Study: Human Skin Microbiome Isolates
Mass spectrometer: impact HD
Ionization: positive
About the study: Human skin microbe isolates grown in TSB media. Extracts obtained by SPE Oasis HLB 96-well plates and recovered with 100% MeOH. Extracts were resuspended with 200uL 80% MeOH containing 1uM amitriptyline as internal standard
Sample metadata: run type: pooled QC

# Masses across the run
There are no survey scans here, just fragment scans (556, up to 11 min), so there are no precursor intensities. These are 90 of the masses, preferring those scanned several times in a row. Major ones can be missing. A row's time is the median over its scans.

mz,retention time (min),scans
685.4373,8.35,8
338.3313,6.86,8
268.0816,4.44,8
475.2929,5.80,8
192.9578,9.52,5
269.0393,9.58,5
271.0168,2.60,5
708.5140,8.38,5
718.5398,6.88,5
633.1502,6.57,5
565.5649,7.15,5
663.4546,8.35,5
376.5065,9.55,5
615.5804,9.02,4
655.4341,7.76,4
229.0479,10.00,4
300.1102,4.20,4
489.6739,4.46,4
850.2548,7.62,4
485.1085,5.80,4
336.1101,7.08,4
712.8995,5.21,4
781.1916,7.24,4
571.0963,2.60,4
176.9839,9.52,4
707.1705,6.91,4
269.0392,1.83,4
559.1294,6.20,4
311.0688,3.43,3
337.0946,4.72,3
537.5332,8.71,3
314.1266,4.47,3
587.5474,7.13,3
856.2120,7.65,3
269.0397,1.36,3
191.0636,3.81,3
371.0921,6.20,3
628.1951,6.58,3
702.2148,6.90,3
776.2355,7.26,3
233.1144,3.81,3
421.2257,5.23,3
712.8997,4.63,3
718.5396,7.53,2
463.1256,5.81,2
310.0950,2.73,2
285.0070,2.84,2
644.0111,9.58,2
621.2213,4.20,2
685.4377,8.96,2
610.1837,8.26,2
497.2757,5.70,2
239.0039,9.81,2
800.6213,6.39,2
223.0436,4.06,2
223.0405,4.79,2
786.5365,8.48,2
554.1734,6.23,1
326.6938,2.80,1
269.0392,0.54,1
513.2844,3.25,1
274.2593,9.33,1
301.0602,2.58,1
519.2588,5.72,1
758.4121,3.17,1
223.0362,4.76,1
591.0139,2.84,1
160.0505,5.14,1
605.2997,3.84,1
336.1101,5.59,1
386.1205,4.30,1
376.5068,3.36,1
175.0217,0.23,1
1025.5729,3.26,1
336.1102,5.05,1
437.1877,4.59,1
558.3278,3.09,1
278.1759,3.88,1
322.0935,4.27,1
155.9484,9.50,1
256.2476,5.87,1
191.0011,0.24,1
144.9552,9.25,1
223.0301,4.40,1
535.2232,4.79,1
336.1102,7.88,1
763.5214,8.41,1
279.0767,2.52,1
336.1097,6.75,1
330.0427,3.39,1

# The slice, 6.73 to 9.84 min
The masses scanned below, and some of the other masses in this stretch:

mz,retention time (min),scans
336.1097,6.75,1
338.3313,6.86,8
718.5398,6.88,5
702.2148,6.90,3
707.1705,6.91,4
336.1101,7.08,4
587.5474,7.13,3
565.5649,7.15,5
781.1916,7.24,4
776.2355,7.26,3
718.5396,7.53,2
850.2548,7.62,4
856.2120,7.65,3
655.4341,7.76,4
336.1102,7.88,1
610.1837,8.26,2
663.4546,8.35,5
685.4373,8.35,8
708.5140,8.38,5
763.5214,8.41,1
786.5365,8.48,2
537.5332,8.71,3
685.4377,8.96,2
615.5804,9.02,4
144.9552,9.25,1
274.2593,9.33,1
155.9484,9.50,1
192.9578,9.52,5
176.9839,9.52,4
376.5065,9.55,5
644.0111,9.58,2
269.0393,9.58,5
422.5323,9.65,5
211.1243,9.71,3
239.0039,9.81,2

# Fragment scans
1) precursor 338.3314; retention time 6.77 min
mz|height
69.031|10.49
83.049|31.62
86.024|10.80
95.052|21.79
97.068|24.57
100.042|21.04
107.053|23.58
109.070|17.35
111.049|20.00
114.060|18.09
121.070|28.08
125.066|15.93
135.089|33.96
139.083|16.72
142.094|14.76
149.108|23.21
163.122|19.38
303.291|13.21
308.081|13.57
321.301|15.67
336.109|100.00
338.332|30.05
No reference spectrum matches. No confident formula. By mass alone: 86.024 C3H4NO2+, 83.049 C5H7O+.

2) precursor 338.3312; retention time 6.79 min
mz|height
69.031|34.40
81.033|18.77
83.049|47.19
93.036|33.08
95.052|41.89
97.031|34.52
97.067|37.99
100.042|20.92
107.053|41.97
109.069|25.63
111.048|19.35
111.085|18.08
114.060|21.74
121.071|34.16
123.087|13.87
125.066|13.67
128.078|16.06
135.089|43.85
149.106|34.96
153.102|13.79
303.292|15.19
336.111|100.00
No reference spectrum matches. No confident formula. By mass alone: 83.049 C5H7O+, 81.033 C5H5O+.

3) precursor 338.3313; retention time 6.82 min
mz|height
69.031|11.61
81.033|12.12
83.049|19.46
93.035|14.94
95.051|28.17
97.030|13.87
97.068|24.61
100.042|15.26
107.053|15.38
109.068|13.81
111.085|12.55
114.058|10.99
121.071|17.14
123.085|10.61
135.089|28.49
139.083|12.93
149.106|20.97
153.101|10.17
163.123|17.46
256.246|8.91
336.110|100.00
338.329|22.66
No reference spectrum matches. No confident formula. By mass alone: 83.049 C5H7O+, 81.033 C5H5O+.

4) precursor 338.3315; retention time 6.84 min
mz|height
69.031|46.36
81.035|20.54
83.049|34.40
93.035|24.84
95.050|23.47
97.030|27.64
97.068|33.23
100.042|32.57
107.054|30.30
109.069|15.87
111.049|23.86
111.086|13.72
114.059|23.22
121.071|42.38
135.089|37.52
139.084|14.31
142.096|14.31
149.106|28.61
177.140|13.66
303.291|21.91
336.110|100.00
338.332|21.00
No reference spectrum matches. No confident formula. By mass alone: 83.049 C5H7O+.

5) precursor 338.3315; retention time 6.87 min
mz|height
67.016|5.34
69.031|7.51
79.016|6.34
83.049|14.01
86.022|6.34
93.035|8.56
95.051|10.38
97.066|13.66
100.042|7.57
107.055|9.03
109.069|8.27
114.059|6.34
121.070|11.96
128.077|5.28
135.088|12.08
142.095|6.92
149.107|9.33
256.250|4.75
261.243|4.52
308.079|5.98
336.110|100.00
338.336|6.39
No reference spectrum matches. No confident formula. By mass alone: 83.049 C5H7O+.

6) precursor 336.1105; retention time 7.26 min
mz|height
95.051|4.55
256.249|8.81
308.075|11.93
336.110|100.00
Ion formula probably C17H14N5O3+. This scan alone may not settle the call.

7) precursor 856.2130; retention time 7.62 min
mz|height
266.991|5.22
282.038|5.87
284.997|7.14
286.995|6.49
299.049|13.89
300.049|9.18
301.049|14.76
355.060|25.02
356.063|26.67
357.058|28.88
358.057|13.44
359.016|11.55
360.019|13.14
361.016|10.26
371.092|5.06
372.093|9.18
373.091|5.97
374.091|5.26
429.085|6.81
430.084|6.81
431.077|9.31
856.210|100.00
Ion formula probably C42H40NaO18+. What was isolated is the M+1 isotope of that ion. Confidence 0.78.

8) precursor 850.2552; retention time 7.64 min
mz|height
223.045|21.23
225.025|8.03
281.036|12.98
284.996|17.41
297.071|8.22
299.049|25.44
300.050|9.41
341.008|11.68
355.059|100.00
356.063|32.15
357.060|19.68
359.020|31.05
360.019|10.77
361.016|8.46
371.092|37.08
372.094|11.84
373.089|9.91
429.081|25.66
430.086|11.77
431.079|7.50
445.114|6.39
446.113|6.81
Ion formula probably C42H44NO18+. Another ion of the same compound would help confirm this. Confidence 0.78.
Peaks:
- m/z 446.113 C14H24NO15+
- m/z 445.114 C22H21O10+
- m/z 429.081 C21H17O10+
- m/z 371.092 C23H15O5+
- m/z 360.019 C12H10NO12+
- m/z 357.060 C18H13O8+
- m/z 300.050 C15H10NO6+
- m/z 284.996 C6H7NO12+•
- m/z 223.045 C7H11O8+

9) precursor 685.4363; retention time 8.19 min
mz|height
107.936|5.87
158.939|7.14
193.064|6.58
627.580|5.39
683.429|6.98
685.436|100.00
Ion formula C42H63NaO4P+; adduct and structure open. Another ion of the same compound would help confirm this.

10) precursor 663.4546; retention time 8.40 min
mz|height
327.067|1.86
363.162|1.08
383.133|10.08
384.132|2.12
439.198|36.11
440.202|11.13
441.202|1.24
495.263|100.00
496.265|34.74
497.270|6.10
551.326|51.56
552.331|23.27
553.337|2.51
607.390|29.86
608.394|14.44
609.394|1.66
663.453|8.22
Ion formula C42H64O4P+; adduct and structure open. This scan alone may not settle the call.

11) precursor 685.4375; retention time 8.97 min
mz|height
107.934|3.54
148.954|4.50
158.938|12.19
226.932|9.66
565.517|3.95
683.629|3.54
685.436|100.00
Ion formula probably C42H63NaO4P+. Another ion of the same compound would help confirm this.

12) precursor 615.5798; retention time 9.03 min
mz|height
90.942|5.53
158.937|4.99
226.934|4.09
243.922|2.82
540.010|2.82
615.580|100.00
Reads as inorganic or metal-containing ion. Confidence 0.65.

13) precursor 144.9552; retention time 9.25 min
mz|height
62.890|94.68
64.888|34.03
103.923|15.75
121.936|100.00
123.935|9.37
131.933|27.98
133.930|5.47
Reads as inorganic or metal-containing ion. Confidence 0.80.

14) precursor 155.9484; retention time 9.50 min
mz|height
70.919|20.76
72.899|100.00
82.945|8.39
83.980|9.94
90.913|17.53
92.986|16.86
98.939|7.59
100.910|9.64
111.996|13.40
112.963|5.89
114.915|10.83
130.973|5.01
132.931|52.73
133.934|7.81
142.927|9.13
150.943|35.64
Reads as inorganic or metal-containing ion. Confidence 0.80.

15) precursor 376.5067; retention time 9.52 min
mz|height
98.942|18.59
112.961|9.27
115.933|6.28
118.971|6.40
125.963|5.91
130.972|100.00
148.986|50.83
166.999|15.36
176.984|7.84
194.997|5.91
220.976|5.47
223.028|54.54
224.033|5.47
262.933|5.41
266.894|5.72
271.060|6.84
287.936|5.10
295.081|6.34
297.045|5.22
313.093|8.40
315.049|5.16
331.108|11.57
Reads as inorganic or metal-containing ion. This scan alone may not settle the call. Confidence 0.76.

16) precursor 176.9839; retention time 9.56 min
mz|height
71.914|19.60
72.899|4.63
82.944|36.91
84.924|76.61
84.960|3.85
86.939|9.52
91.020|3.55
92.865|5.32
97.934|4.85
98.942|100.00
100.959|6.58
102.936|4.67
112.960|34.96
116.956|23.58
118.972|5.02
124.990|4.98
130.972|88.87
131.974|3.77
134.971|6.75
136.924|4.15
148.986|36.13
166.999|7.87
Reads as inorganic or metal-containing ion. Confidence 0.80.

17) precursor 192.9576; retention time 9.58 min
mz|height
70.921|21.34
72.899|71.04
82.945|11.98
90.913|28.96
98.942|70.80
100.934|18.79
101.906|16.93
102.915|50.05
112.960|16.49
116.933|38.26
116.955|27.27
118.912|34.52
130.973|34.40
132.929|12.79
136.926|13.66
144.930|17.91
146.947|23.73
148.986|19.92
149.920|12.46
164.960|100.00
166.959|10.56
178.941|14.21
Reads as inorganic or metal-containing ion. Confidence 0.80.

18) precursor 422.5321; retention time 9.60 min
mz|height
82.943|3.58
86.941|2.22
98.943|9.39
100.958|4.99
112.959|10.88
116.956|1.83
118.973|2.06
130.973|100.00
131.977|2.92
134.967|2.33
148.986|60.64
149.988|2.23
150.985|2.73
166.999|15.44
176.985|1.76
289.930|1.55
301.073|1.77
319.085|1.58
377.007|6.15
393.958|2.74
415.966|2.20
Reads as inorganic or metal-containing ion. Confidence 0.80.

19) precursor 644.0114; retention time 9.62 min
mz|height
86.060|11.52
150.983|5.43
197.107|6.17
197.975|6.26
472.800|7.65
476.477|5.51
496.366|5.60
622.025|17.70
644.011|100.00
Reads as inorganic or metal-containing ion. This scan alone may not settle the call. Confidence 0.78.

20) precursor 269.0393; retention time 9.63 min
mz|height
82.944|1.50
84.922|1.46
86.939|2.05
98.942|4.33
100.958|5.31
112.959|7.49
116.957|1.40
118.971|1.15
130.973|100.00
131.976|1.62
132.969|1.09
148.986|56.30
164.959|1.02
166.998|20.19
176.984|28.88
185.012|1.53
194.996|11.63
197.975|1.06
Reads as inorganic or metal-containing ion. Confidence 0.80.

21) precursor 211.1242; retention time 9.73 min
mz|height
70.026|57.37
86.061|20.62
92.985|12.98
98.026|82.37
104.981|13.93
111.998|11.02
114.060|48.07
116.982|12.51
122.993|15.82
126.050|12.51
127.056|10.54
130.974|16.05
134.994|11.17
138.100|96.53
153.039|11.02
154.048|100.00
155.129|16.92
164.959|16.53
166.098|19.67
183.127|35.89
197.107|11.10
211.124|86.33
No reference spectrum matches. No confident formula.

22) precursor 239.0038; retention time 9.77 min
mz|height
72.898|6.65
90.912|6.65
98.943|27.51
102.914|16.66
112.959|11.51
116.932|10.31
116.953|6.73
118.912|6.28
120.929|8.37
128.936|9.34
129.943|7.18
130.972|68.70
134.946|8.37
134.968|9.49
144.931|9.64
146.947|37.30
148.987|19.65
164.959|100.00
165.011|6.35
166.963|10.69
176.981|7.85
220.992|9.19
Reads as inorganic or metal-containing ion. Confidence 0.80.

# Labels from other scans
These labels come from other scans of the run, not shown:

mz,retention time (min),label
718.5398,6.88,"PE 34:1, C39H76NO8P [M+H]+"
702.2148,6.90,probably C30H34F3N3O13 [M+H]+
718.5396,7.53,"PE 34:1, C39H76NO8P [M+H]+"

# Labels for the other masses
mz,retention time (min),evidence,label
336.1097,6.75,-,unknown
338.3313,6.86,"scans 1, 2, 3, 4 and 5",unknown
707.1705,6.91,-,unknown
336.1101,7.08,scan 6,tentatively C17H14N5O3+
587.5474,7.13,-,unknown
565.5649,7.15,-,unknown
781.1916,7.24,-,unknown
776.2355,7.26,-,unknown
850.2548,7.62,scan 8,tentatively C42H44NO18+
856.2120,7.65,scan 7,perhaps an isotope peak of C42H40NaO18+
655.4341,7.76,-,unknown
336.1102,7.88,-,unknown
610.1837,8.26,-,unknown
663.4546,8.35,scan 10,probably C42H64O4P+
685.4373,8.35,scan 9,probably C42H63NaO4P+
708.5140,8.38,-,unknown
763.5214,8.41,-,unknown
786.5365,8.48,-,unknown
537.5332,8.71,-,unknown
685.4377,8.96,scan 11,tentatively C42H63NaO4P+
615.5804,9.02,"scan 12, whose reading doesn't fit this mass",unknown
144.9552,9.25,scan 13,probably an inorganic or metal-containing ion
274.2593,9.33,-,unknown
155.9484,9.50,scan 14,probably an inorganic or metal-containing ion
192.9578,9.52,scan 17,probably an inorganic or metal-containing ion
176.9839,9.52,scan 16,probably an inorganic or metal-containing ion
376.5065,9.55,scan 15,probably an inorganic or metal-containing ion
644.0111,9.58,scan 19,probably an inorganic or metal-containing ion
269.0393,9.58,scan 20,probably an inorganic or metal-containing ion
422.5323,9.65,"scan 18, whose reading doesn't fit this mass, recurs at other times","unknown (perhaps background, or a peak's tail)"
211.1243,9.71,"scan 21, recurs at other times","unknown (perhaps background, or a peak's tail)"
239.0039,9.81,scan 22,probably an inorganic or metal-containing ion